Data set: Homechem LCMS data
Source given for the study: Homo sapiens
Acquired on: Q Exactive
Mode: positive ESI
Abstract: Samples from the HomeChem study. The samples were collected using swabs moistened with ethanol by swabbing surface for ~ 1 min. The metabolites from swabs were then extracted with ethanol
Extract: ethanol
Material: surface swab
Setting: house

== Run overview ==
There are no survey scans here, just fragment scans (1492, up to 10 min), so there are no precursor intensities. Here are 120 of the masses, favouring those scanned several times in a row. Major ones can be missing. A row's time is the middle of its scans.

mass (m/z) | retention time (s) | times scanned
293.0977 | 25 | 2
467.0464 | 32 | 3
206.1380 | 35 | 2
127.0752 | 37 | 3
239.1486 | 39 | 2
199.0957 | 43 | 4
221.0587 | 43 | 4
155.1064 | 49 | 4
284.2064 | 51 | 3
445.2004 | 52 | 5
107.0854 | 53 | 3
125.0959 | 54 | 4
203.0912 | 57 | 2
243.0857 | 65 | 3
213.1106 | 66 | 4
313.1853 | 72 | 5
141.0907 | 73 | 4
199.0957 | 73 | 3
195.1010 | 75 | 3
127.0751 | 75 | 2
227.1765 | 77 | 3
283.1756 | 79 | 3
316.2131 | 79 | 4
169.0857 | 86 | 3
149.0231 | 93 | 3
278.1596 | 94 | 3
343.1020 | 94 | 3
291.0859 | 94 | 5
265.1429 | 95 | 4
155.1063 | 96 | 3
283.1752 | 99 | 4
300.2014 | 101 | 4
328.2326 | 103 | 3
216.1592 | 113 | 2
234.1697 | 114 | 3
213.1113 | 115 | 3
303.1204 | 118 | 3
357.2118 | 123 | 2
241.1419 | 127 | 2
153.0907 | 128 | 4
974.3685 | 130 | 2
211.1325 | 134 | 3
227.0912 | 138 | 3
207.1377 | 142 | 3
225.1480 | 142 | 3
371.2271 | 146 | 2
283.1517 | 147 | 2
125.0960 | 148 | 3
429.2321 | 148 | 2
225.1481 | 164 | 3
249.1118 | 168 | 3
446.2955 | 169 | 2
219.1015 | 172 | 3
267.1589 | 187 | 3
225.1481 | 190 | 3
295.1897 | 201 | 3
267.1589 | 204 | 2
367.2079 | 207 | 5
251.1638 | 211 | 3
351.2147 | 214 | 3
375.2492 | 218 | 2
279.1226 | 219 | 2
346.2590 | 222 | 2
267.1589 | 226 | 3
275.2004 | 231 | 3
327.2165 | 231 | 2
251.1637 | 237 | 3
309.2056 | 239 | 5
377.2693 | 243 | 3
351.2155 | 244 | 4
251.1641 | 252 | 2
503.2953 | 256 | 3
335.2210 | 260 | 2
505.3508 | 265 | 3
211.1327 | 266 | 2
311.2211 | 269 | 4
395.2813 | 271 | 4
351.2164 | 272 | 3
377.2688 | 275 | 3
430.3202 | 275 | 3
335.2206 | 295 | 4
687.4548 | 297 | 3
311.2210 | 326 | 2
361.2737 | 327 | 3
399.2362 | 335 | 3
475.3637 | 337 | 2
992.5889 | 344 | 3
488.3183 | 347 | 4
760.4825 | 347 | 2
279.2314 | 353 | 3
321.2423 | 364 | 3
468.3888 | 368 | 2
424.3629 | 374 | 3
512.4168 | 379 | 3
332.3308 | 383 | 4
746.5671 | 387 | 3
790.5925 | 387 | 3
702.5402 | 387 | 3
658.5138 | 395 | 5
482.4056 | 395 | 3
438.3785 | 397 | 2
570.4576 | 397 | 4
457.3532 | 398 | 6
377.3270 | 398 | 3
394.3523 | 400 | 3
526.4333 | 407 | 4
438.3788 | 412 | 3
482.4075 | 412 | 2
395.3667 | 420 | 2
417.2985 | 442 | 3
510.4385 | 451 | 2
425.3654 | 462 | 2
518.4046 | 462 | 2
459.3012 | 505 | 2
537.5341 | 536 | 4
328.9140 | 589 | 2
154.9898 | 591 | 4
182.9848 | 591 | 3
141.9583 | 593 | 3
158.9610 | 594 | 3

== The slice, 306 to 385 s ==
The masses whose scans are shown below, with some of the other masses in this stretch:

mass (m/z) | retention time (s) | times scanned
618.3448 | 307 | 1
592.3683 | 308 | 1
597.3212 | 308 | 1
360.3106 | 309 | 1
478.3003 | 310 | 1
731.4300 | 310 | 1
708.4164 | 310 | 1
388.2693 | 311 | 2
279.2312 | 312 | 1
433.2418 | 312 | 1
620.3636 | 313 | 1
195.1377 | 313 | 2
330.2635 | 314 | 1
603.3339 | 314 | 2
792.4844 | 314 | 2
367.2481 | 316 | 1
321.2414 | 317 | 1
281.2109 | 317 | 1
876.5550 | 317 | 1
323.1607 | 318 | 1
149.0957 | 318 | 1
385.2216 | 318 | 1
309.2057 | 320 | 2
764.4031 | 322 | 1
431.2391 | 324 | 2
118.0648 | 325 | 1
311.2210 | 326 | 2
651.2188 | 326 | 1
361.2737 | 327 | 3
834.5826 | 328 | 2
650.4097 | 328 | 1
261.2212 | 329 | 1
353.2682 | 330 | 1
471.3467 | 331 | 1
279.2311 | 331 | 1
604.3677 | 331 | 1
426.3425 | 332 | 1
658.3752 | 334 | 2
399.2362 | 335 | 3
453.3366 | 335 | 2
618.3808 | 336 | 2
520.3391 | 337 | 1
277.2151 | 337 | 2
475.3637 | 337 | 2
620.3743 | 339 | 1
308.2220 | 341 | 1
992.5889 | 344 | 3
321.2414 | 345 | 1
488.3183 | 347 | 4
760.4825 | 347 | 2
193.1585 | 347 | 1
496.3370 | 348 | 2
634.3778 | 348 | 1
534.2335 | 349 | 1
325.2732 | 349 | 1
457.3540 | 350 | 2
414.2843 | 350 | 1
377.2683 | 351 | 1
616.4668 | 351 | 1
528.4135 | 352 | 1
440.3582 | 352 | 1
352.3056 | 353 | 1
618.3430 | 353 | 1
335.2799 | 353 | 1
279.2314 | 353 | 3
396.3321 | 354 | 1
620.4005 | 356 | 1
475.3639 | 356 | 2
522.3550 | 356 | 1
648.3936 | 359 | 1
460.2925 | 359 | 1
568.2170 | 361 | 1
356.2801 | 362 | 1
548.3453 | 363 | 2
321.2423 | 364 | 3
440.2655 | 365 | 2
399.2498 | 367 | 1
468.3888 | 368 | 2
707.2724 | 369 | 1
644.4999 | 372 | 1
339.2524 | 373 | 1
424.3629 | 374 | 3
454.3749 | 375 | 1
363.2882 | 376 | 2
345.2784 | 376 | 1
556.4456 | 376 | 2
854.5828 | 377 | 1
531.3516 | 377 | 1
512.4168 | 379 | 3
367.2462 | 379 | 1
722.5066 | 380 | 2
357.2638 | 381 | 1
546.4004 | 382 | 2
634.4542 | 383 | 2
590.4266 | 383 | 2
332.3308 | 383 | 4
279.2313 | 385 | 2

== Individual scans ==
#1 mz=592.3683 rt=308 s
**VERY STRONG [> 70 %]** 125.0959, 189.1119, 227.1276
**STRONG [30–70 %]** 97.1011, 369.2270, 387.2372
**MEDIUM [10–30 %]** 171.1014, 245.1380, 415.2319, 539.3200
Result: C29H54NO11+; most likely C29H50O11 as [M+NH4]+. No structure assigned. (p = 0.99).
Annotated peaks:
539.3200: C29H47O9+ (loss of 2 H2O + NH3)
415.2319: C21H35O8+
387.2372: C20H35O7+
369.2270: C20H33O6+
245.1380: C12H21O5+
227.1276: C12H19O4+
189.1119: C9H17O4+
171.1014: C9H15O3+
125.0959: C8H13O+
97.1011: C7H13+

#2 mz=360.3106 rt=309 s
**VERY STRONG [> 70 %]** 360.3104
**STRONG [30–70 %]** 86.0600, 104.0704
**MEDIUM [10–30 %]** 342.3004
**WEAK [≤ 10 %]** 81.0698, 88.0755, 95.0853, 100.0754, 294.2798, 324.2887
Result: C20H42NO4+; most likely C20H41NO4 as [M+H]+. No structure assigned. (p = 0.86).
Annotated peaks:
360.3104: precursor
342.3004: C20H40NO3+ (loss of H2O)
324.2887: C20H38NO2+ (loss of 2 H2O)
294.2798: C19H36NO+
104.0704: C4H10NO2+
100.0754: C5H10NO+
95.0853: C7H11+
86.0600: C4H8NO+
81.0698: C6H9+

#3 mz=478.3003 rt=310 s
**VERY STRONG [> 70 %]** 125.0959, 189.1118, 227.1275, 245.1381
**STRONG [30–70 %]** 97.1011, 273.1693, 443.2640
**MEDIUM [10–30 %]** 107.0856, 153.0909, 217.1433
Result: C23H44NO9+; most likely C23H40O9 as [M+NH4]+. No structure assigned. (p = 0.99). Likely class: Glycerolipids.
Candidates for C23H40O9 [M+NH4]+, with the chance of each:
CCOC(=O)CCCCCCCC(=O)OCC(O)COC(=O)CCCCCCCC(=O)O (in silico) (0.08)
CCOC(=O)CCCCCCCC(=O)OCC(CO)OC(=O)CCCCCCCC(=O)O (in silico) (0.06)
CCOC(=O)CCCCCCCC(=O)OC(CO)COC(=O)CCCCCCCC(=O)O (in silico) (0.03)
something else (0.83)
Annotated peaks:
443.2640: C23H39O8+ (loss of H2O + NH3)
273.1693: C14H25O5+
245.1381: C12H21O5+
227.1275: C12H19O4+
217.1433: C11H21O4+
189.1118: C9H17O4+
153.0909: C9H13O2+
125.0959: C8H13O+
107.0856: C8H11+
97.1011: C7H13+

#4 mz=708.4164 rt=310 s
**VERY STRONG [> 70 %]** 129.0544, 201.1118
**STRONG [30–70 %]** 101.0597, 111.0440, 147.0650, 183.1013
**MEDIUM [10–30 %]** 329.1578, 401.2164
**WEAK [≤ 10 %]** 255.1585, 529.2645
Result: C34H62NO14+; most likely C34H58O14 as [M+NH4]+. No structure assigned. (p = 0.91).
Candidates for C34H58O14 [M+NH4]+, with the chance of each:
O=C(CCCCC(=O)OCCCCOC(=O)CCCCC(=O)OCCCCOC(=O)CCCCC(=O)OCCCCO)OCCCCO (in silico) (0.14)
something else (0.86)
Annotated peaks:
401.2164: C20H33O8+
329.1578: C16H25O7+
255.1585: C14H23O4+
201.1118: C10H17O4+
183.1013: C10H15O3+
147.0650: C6H11O4+
129.0544: C6H9O3+
111.0440: C6H7O2+
101.0597: C5H9O2+

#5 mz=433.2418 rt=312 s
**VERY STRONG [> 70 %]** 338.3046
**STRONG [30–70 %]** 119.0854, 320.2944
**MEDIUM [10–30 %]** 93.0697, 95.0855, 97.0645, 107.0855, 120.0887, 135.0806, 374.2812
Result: Small ions: 135.0806 C9H11O+, 119.0854 C9H11+, 107.0855 C8H11+, 95.0855 C7H11+, 93.0697 C7H9+.

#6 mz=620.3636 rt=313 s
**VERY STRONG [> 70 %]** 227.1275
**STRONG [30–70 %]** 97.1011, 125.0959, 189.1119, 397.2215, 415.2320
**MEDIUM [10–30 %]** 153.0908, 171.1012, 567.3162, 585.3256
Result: Ion formula probably C30H54NO12+.
Annotated peaks:
585.3256: C30H49O11+ (loss of H2O + NH3)
567.3162: C30H47O10+ (loss of 2 H2O + NH3)
415.2320: C21H35O8+
397.2215: C21H33O7+
227.1275: C12H19O4+
189.1119: C9H17O4+
171.1012: C9H15O3+
153.0908: C9H13O2+
125.0959: C8H13O+
97.1011: C7H13+

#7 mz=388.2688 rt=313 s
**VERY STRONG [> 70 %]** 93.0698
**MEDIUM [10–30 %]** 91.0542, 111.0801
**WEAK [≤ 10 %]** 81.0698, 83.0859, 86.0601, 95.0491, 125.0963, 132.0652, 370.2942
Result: The ion is C20H38NO6+. (p = 0.91).
Annotated peaks:
111.0801: C7H11O+
95.0491: C6H7O+
93.0698: C7H9+
91.0542: C7H7+
81.0698: C6H9+

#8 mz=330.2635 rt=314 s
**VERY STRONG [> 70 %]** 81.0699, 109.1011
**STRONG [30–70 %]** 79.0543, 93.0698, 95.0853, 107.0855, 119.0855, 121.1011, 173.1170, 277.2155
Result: The ion is C18H36NO4+. (p = 1.00).
Annotated peaks:
277.2155: C18H29O2+ (loss of 2 H2O + NH3)
173.1170: C9H17O3+
121.1011: C9H13+
119.0855: C9H11+
109.1011: C8H13+
107.0855: C8H11+
95.0853: C7H11+
93.0698: C7H9+
81.0699: C6H9+
79.0543: C6H7+

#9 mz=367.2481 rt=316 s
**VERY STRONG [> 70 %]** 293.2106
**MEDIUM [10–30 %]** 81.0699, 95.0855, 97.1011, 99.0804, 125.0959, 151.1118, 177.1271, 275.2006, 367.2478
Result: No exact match. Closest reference: FA 18:2;O3 ([M+H-H2O]+ 311.2217), shifted by +56.0262 (+C3H4O). That gives C21H35O5+. The scaffold is a hypothesis.
Annotated peaks:
367.2478: precursor
293.2106: C18H29O3+ (loss of C3H6O2)
275.2006: C18H27O2+ (loss of C3H8O3)
177.1271: C12H17O+
151.1118: C10H15O+
125.0959: C8H13O+
97.1011: C7H13+
95.0855: C7H11+
81.0699: C6H9+

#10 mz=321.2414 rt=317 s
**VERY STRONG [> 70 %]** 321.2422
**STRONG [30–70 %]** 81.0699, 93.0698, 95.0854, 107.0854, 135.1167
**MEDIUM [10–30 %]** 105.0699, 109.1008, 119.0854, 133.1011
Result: The ion is C20H33O3+. (p = 1.00).
Annotated peaks:
321.2422: precursor
135.1167: C10H15+
133.1011: C10H13+
119.0854: C9H11+
109.1008: C8H13+
107.0854: C8H11+
105.0699: C8H9+
95.0854: C7H11+
93.0698: C7H9+
81.0699: C6H9+

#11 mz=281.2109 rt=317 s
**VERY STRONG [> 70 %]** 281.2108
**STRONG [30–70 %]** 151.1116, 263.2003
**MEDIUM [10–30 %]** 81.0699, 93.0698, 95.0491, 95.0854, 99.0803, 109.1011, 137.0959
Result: Level 3: related to the [M+H]+ ion of 8-[3-oxo-2-[(E)-pent-2-enyl]cyclopenten-1-yl]octanoic acid, CCC=CCC1=C(CCCCCCCC(=O)O)CCC1=O, with -C (-12.0000 Da). So [M+H]+ of C17H28O3. The link is tentative.
Annotated peaks:
281.2108: precursor
263.2003: C17H27O2+ (loss of H2O)
151.1116: C10H15O+
137.0959: C9H13O+
109.1011: C8H13+
95.0854: C7H11+
95.0491: C6H7O+
93.0698: C7H9+
81.0699: C6H9+

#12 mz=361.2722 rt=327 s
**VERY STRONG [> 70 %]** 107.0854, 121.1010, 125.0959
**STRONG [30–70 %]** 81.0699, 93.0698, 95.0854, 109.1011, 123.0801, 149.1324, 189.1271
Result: The ion is C23H37O3+. (p = 0.99).
Annotated peaks:
189.1271: C13H17O+
149.1324: C11H17+
125.0959: C8H13O+
123.0801: C8H11O+
121.1010: C9H13+
109.1011: C8H13+
107.0854: C8H11+
95.0854: C7H11+
93.0698: C7H9+
81.0699: C6H9+

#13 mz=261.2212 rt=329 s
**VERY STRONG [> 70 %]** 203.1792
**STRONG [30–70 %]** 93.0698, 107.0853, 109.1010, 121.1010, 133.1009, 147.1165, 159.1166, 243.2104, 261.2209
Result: The ion is C18H29O+. (p = 1.00).
Annotated peaks:
261.2209: precursor
243.2104: C18H27+ (loss of H2O)
203.1792: C15H23+ (loss of C3H6O)
159.1166: C12H15+
147.1165: C11H15+
133.1009: C10H13+
121.1010: C9H13+
109.1010: C8H13+
107.0853: C8H11+
93.0698: C7H9+

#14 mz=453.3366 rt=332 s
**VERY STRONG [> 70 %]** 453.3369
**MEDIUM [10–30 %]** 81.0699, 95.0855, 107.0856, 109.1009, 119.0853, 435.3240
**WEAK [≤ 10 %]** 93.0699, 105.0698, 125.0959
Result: The ion is C30H45O3+. (p = 1.00).
Annotated peaks:
453.3369: precursor
435.3240: C30H43O2+ (loss of H2O)
125.0959: C8H13O+
119.0853: C9H11+
109.1009: C8H13+
107.0856: C8H11+
105.0698: C8H9+
95.0855: C7H11+
93.0699: C7H9+
81.0699: C6H9+

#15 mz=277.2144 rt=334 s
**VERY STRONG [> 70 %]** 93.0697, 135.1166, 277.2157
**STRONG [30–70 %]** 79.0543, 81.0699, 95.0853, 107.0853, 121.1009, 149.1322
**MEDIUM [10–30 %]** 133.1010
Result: The ion is C18H29O2+. (p = 1.00).
Annotated peaks:
277.2157: precursor
149.1322: C11H17+
135.1166: C10H15+
133.1010: C10H13+
121.1009: C9H13+
107.0853: C8H11+
95.0853: C7H11+
93.0697: C7H9+
81.0699: C6H9+
79.0543: C6H7+

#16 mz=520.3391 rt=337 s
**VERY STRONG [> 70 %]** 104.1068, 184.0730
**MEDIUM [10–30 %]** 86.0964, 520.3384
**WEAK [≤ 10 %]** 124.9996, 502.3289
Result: LPC 18:2, C26H50NO7P, [M+H]+; lysophosphatidylcholine by its class-specific fragments.
Annotated peaks:
520.3384: precursor
502.3289: C26H49NO6P+ (loss of H2O)
184.0730: C5H15NO4P+
124.9996: C2H6O4P+
104.1068: C5H14NO+
86.0964: C5H12N+

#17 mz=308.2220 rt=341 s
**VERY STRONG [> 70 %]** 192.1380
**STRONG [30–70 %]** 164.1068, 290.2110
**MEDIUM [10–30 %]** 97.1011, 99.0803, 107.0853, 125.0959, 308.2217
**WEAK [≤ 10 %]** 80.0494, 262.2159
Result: The ion is C18H30NO3+. (p = 1.00).
Annotated peaks:
308.2217: precursor
290.2110: C18H28NO2+ (loss of H2O)
262.2159: C17H28NO+ (loss of CH2O2)
192.1380: C12H18NO+
164.1068: C10H14NO+
125.0959: C8H13O+
107.0853: C8H11+
99.0803: C6H11O+
97.1011: C7H13+
80.0494: C5H6N+

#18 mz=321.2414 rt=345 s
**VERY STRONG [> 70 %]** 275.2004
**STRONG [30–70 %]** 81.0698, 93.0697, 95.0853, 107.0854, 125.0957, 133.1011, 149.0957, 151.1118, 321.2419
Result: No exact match. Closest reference: FA 18:2;O3 ([M+H-2H2O]+ 293.2111), shifted by +28.0313 (+C2H4). That gives C20H33O3+. The scaffold is a hypothesis.
Annotated peaks:
321.2419: precursor
275.2004: C18H27O2+ (loss of C2H6O)
151.1118: C10H15O+
149.0957: C10H13O+
133.1011: C10H13+
125.0957: C8H13O+
107.0854: C8H11+
95.0853: C7H11+
93.0697: C7H9+
81.0698: C6H9+

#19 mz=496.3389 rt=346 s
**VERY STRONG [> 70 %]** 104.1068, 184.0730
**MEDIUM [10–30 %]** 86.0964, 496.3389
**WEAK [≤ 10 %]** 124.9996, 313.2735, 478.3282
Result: [M+H]+ of LPC 16:0, C24H50NO7P (rule-based lipid annotation). The spectrum gives chain length, not branching or attachment site.
Annotated peaks:
496.3389: precursor
478.3282: C24H49NO6P+ (loss of H2O)
184.0730: C5H15NO4P+
124.9996: C2H6O4P+
104.1068: C5H14NO+
86.0964: C5H12N+

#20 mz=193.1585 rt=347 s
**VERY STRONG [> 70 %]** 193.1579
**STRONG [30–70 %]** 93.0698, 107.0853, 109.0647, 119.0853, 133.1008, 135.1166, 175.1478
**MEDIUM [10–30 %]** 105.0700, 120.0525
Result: The ion is C13H21O+. (p = 1.00).
Annotated peaks:
193.1579: precursor
175.1478: C13H19+ (loss of H2O)
135.1166: C10H15+ (loss of C3H6O)
133.1008: C10H13+ (loss of C3H8O)
119.0853: C9H11+ (loss of C4H10O)
109.0647: C7H9O+ (loss of C6H12)
107.0853: C8H11+ (loss of C5H10O)
105.0700: C8H9+ (loss of C5H12O)
93.0698: C7H9+

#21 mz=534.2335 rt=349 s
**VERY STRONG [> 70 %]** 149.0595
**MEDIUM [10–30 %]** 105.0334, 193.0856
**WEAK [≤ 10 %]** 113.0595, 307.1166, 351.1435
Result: C27H36NO10+; most likely C27H32O10 as [M+NH4]+. No structure assigned. (p = 0.94).
Candidates for C27H32O10 [M+NH4]+, with the chance of each:
O=C(CCCC(=O)OCCOCCOC(=O)c1ccccc1)OCCOCCOC(=O)c1ccccc1 (in silico) (0.17)
CC(CC(=O)OCCOCCOC(=O)c1ccccc1)C(=O)OCCOCCOC(=O)c1ccccc1 (in silico) (0.03)
something else (0.80)
Annotated peaks:
193.0856: C11H13O3+
149.0595: C9H9O2+
105.0334: C7H5O+

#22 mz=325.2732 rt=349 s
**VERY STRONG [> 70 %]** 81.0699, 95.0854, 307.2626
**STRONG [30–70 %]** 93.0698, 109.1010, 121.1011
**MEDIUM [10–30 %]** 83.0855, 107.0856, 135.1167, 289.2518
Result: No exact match. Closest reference: FA 20:2 ([M+H]+ 309.2788), shifted by +15.9949 (+O). Likely C20H36O3, observed as [M+H]+. Probably an extra oxygen (hydroxylated or oxidized form); the site is not known. The scaffold is a hypothesis.
Annotated peaks:
307.2626: C20H35O2+ (loss of H2O)
289.2518: C20H33O+ (loss of 2 H2O)
135.1167: C10H15+
121.1011: C9H13+
109.1010: C8H13+
107.0856: C8H11+
95.0854: C7H11+
93.0698: C7H9+
83.0855: C6H11+
81.0699: C6H9+

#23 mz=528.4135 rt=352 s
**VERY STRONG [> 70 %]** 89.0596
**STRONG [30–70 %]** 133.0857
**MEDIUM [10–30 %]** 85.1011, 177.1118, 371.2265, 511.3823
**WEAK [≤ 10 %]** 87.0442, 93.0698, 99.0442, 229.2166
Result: C26H58NO9+; most likely C26H54O9 as [M+NH4]+. No structure assigned. (p = 0.99).
Candidates for C26H54O9 [M+NH4]+, with the chance of each:
CCCCCCCCCCOCCOCCOCCOCCOCCOCCOCCOCCO (0.46)
CC(C)CCCCCCCOCCOCCOCCOCCOCCOCCOCCOCCO (0.05)
something else (0.49)
Annotated peaks:
511.3823: C26H55O9+ (loss of NH3)
371.2265: C16H35O9+
229.2166: C14H29O2+
177.1118: C8H17O4+
133.0857: C6H13O3+
99.0442: C5H7O2+
93.0698: C7H9+
89.0596: C4H9O2+
87.0442: C4H7O2+
85.1011: C6H13+

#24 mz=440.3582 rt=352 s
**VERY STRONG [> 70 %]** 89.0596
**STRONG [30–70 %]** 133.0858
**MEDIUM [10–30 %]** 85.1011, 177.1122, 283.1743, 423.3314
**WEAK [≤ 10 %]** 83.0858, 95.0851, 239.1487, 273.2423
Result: C22H50NO7+; most likely C22H46O7 as [M+NH4]+. No structure assigned. (p = 0.98).
Candidates for C22H46O7 [M+NH4]+, with the chance of each:
CCCCCCCCCCOCCOCCOCCOCCOCCOCCO (0.45)
CC(C)CCCCCCCOCCOCCOCCOCCOCCOCCO (0.06)
something else (0.49)
Annotated peaks:
423.3314: C22H47O7+ (loss of NH3)
283.1743: C12H27O7+
177.1122: C8H17O4+
133.0858: C6H13O3+
89.0596: C4H9O2+
85.1011: C6H13+
83.0858: C6H11+

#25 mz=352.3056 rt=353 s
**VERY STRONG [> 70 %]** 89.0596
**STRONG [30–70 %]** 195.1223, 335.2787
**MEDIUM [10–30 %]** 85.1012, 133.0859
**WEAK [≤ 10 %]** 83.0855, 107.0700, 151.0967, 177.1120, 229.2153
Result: C18H42NO5+; most likely C18H38O5 as [M+NH4]+. No structure assigned. (p = 0.99). Likely class: Organooxygen compounds.
Candidates for C18H38O5 [M+NH4]+, with the chance of each:
2-[2-[2-(2-decoxyethoxy)ethoxy]ethoxy]ethanol, CCCCCCCCCCOCCOCCOCCOCCO (0.37)
2-[2-[2-[2-(8-methylnonoxy)ethoxy]ethoxy]ethoxy]ethanol, CC(C)CCCCCCCOCCOCCOCCOCCO (0.05)
something else (0.58)
Annotated peaks:
335.2787: C18H39O5+ (loss of NH3)
195.1223: C8H19O5+
151.0967: C6H15O4+
107.0700: C4H11O3+
85.1012: C6H13+

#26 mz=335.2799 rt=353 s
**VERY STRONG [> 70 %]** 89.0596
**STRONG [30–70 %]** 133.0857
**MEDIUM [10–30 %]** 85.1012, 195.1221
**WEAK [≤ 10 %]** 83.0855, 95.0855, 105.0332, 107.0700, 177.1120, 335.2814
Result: Appears at about the same time as scan 25, and together they fit one molecule, C18H38O5, as [M+NH4]+ there and [M+H]+ here. So this ion is probably C18H39O5+.
Annotated peaks:
335.2814: precursor
195.1221: C8H19O5+
107.0700: C4H11O3+
95.0855: C7H11+
85.1012: C6H13+
83.0855: C6H11+

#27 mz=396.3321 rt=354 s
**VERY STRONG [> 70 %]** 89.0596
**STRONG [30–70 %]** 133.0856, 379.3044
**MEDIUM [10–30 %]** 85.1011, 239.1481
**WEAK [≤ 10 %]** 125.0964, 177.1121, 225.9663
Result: C20H46NO6+; most likely C20H42O6 as [M+NH4]+. No structure assigned. (p = 0.95).
Candidates for C20H42O6 [M+NH4]+, with the chance of each:
2-[2-[2-[2-(2-decoxyethoxy)ethoxy]ethoxy]ethoxy]ethanol, CCCCCCCCCCOCCOCCOCCOCCOCCO (0.52)
CCCCC(C)CCCCOCCOCCOCCOCCOCCO (0.06)
CCCCCCC(C)CCOCCOCCOCCOCCOCCO (0.05)
CC(C)CCCCCCCOCCOCCOCCOCCOCCO (0.04)
CCCCCC(C)CCCOCCOCCOCCOCCOCCO (0.04)
something else (0.29)
Annotated peaks:
379.3044: C20H43O6+ (loss of NH3)
239.1481: C10H23O6+
177.1121: C8H17O4+
133.0856: C6H13O3+
125.0964: C8H13O+
89.0596: C4H9O2+
85.1011: C6H13+

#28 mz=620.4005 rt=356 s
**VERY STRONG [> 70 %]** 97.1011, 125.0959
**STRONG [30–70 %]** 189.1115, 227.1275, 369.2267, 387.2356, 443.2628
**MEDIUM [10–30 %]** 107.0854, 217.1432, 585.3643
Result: C31H58NO11+; most likely C31H54O11 as [M+NH4]+. No structure assigned. (p = 1.00).
Annotated peaks:
585.3643: C31H53O10+ (loss of H2O + NH3)
443.2628: C23H39O8+
387.2356: C20H35O7+
369.2267: C20H33O6+
227.1275: C12H19O4+
217.1432: C11H21O4+
189.1115: C9H17O4+
125.0959: C8H13O+
107.0854: C8H11+
97.1011: C7H13+

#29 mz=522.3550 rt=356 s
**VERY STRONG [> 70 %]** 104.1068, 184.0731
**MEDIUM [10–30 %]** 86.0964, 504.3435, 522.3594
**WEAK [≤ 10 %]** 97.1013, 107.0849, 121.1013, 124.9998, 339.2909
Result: lysophosphatidylcholine; LPC 18:1; C26H52NO7P; [M+H]+.
Annotated peaks:
522.3594: precursor
504.3435: C26H51NO6P+ (loss of H2O)
184.0731: C5H15NO4P+
124.9998: C2H6O4P+
104.1068: C5H14NO+
86.0964: C5H12N+

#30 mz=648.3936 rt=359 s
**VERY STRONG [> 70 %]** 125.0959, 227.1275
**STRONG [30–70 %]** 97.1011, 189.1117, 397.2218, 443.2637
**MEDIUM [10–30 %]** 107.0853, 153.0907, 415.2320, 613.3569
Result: C32H58NO12+; most likely C32H54O12 as [M+NH4]+. No structure assigned. (p = 0.92).
Annotated peaks:
613.3569: C32H53O11+ (loss of H2O + NH3)
443.2637: C23H39O8+
415.2320: C21H35O8+
397.2218: C21H33O7+
227.1275: C12H19O4+
189.1117: C9H17O4+
153.0907: C9H13O2+
125.0959: C8H13O+
107.0853: C8H11+
97.1011: C7H13+

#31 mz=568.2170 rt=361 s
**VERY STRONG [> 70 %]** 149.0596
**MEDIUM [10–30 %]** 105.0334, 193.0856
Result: C30H34NO10+; most likely C30H30O10 as [M+NH4]+. No structure assigned. (p = 0.99).
Candidates for C30H30O10 [M+NH4]+, with the chance of each:
O=C(OCCOCCOC(=O)c1ccccc1C(=O)OCCOCCOC(=O)c1ccccc1)c1ccccc1 (in silico) (0.19)
something else (0.81)
Annotated peaks:
193.0856: C11H13O3+
149.0596: C9H9O2+
105.0334: C7H5O+

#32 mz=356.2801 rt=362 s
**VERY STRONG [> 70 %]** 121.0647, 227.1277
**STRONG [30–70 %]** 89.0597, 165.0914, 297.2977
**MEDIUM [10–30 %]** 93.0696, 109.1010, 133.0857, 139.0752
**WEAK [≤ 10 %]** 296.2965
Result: C20H38NO4+; most likely C20H34O4 as [M+NH4]+. No structure assigned. (p = 0.95).
Candidates for C20H34O4 [M+NH4]+, with the chance of each:
CC(C)(C)CC(C)(C)c1ccc(OCCOCCOCCO)cc1 (0.48)
2-[2-[2-(2,6-ditert-butylphenoxy)ethoxy]ethoxy]ethanol, CC(C)(C)c1cccc(C(C)(C)C)c1OCCOCCOCCO (0.05)
something else (0.47)
Annotated peaks:
227.1277: C12H19O4+
165.0914: C10H13O2+
139.0752: C8H11O2+
121.0647: C8H9O+
109.1010: C8H13+
93.0696: C7H9+

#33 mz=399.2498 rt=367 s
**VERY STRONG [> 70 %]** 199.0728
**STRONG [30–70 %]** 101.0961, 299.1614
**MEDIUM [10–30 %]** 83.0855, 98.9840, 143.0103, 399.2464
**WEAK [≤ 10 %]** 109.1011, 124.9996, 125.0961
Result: Level 3: C18H39O7P | [M+H]+ | Tri(butoxyethyl)phosphate or isomer | CCCCOCCOP(=O)(OCCOCCCC)OCCOCCCC.
Annotated peaks:
399.2464: precursor
299.1614: C12H28O6P+
199.0728: C6H16O5P+
143.0103: C2H8O5P+
124.9996: C2H6O4P+
101.0961: C6H13O+
98.9840: H4O4P+
83.0855: C6H11+

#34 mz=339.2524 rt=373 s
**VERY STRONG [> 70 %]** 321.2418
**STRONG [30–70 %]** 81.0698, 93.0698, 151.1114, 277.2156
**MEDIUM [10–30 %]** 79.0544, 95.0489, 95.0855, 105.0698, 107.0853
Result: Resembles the [M+H]+ spectrum of FA 18:3;O (m/z 295.2268); the precursor differs by +C2H4O. Ion C20H35O4+, neutral C20H34O4. The scaffold is a hypothesis.
Annotated peaks:
321.2418: C20H33O3+ (loss of H2O)
277.2156: C18H29O2+ (loss of C2H6O2)
151.1114: C10H15O+
107.0853: C8H11+
105.0698: C8H9+
95.0855: C7H11+
95.0489: C6H7O+
93.0698: C7H9+
81.0698: C6H9+
79.0544: C6H7+

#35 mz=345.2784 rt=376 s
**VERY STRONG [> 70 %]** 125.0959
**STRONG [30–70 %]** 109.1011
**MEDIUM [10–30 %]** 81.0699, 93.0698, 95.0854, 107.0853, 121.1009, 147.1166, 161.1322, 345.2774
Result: The ion is C23H37O2+. (p = 0.99).
Candidates for C23H36O2 [M+H]+, with the chance of each:
2,6,10,14-tetramethyl-18-oxononadeca-2,6,10,14-tetraenal, CC(=O)CCC=C(C)CCC=C(C)CCC=C(C)CCC=C(C)C=O (0.13)
something else (0.87)
Annotated peaks:
345.2774: precursor
161.1322: C12H17+
147.1166: C11H15+
125.0959: C8H13O+
121.1009: C9H13+
109.1011: C8H13+
107.0853: C8H11+
95.0854: C7H11+
93.0698: C7H9+
81.0699: C6H9+

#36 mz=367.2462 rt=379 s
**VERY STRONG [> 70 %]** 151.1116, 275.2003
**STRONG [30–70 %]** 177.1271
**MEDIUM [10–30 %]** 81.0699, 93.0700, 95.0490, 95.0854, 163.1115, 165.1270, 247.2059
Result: C21H35O5+; most likely C21H34O5 as [M+H]+. No structure assigned. (p = 0.88).
Annotated peaks:
275.2003: C18H27O2+ (loss of C3H8O3)
247.2059: C17H27O+
177.1271: C12H17O+
165.1270: C11H17O+
163.1115: C11H15O+
151.1116: C10H15O+
95.0854: C7H11+
95.0490: C6H7O+
93.0700: C7H9+
81.0699: C6H9+

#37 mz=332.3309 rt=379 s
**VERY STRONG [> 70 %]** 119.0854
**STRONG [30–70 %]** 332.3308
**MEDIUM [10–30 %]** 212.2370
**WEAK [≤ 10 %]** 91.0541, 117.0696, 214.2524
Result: The ion is C23H42N+. (p = 1.00).
Annotated peaks:
332.3308: precursor
212.2370: C14H30N+
119.0854: C9H11+
91.0541: C7H7+

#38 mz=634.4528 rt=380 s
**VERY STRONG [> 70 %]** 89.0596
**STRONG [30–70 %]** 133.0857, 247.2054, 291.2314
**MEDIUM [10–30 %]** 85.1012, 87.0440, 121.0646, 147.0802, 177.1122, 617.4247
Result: Level 2: Nonoxynol-9 | C33H60O10 | [M+NH4]+ | CCCCCCCCCc1ccc(OCCOCCOCCOCCOCCOCCOCCOCCOCCO)cc1.
Annotated peaks:
617.4247: C33H61O10+ (loss of NH3)
291.2314: C19H31O2+ from *CCOCCOc1ccc(CCCCCCCCC)cc1
247.2054: C17H27O+ from *CCOc1ccc(CCCCCCCCC)cc1
177.1122: C8H17O4+ from *CCOCCOCCOCCO
147.0802: C10H11O+
133.0857: C6H13O3+ from *CCOCCOCCO
121.0646: C8H9O+
89.0596: C4H9O2+ from *CCOCCO
87.0440: C4H7O2+
85.1012: C6H13+ from *CCCCCC

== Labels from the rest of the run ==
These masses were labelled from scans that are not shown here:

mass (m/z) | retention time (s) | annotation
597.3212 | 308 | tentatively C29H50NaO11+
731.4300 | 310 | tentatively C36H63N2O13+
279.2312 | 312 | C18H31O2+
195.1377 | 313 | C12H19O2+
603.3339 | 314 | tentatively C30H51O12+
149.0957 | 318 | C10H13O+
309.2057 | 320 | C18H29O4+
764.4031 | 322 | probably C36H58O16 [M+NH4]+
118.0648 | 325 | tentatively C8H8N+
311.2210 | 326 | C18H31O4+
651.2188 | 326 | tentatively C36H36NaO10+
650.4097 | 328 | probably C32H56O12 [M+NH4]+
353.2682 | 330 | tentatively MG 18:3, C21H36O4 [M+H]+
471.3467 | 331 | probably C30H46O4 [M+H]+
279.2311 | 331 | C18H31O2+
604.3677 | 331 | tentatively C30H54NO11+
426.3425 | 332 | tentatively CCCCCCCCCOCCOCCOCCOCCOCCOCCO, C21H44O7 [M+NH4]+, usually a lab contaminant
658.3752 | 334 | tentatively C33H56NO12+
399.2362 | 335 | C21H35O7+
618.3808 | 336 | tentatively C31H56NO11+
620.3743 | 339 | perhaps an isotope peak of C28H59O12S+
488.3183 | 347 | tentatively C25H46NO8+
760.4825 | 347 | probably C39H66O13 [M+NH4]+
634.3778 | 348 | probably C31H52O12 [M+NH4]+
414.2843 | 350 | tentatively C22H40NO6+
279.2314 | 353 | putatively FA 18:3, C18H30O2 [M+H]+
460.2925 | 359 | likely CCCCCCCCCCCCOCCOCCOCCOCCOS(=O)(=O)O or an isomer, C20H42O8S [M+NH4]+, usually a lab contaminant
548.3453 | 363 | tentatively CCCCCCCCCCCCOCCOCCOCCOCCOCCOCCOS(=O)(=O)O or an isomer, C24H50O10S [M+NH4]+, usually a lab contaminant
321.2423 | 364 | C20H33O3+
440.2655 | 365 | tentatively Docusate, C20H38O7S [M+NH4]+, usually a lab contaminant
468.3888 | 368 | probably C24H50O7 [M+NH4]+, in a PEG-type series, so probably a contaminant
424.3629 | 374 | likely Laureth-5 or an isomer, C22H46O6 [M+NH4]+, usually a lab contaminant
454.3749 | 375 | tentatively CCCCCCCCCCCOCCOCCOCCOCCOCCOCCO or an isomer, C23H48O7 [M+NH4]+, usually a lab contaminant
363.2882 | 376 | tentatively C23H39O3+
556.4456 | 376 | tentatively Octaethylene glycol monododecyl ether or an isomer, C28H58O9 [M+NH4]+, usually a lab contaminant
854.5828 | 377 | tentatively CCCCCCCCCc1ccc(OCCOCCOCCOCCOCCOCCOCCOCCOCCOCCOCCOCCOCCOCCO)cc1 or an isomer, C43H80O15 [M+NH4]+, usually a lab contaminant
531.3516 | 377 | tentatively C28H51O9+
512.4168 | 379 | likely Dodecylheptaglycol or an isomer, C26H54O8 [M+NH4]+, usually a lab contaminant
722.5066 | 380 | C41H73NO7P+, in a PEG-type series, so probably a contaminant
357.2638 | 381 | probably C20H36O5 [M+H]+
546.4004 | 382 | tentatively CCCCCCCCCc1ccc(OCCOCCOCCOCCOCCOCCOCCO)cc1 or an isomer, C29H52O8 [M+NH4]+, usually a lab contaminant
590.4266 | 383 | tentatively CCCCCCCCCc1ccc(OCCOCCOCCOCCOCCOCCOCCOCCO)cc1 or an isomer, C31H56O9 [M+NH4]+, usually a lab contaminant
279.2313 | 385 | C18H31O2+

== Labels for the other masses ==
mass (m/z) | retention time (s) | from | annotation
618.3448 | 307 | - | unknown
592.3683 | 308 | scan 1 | probably C29H50O11 [M+NH4]+
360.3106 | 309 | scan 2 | probably C20H41NO4 [M+H]+
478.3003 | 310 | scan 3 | probably C23H40O9 [M+NH4]+
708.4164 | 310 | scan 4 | probably C34H58O14 [M+NH4]+
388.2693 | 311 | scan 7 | C20H38NO6+
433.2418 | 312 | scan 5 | unknown
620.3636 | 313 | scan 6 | tentatively C30H54NO12+
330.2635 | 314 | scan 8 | C18H36NO4+
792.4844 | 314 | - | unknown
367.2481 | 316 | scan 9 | C21H35O5+
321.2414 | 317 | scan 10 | C20H33O3+
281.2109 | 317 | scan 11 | probably C17H28O3 [M+H]+
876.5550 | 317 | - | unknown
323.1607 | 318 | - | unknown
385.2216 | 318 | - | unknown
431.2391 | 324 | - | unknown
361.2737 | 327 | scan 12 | C23H37O3+
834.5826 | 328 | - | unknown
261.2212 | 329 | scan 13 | C18H29O+
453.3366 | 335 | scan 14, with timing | probably [M+H-H2O]+ of the molecule that gives 471.3467 (C30H46O4)
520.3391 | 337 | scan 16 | LPC 18:2, C26H50NO7P [M+H]+
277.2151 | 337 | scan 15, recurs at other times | C18H29O2+ (perhaps background, or a peak's tail)
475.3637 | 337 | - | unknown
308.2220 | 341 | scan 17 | C18H30NO3+
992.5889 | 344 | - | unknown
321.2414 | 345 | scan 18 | C20H33O3+
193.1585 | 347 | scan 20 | C13H21O+
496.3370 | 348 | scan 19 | LPC 16:0, C24H50NO7P [M+H]+
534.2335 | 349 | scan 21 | probably C27H32O10 [M+NH4]+
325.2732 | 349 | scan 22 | probably C20H36O3 [M+H]+
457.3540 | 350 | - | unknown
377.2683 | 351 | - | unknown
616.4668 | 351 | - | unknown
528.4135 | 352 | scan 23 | probably C26H54O9 [M+NH4]+
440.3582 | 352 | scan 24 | probably C22H46O7 [M+NH4]+
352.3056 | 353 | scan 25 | probably C18H38O5 [M+NH4]+
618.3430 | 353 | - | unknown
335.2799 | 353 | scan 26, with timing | probably [M+H]+ of the molecule that gives 352.3056 (C18H38O5)
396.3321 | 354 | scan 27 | probably C20H42O6 [M+NH4]+
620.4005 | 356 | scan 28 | probably C31H54O11 [M+NH4]+
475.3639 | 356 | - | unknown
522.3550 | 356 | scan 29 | LPC 18:1, C26H52NO7P [M+H]+
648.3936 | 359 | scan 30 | probably C32H54O12 [M+NH4]+
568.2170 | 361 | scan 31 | probably C30H30O10 [M+NH4]+
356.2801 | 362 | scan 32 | probably C20H34O4 [M+NH4]+
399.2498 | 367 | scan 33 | tentatively Tri(butoxyethyl)phosphate or an isomer, C18H39O7P [M+H]+, usually a lab contaminant
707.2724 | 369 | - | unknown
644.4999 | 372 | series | probably a PEG-type polymer or detergent, in a series with steps of C2H4O
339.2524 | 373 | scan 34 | probably C20H34O4 [M+H]+
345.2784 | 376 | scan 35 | C23H37O2+
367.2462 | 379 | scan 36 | probably C21H34O5 [M+H]+
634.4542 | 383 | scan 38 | putatively Nonoxynol-9, C33H60O10 [M+NH4]+, usually a lab contaminant
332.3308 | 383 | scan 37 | C23H42N+

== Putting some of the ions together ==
- At 331 s, 2 masses probably come from one molecule, C30H46O4: 471.3467 [M+H]+ and 453.3366 [M+H-H2O]+.
- At 353 s, 2 masses probably come from one molecule, C18H38O5: 352.3056 [M+NH4]+ and 335.2799 [M+H]+.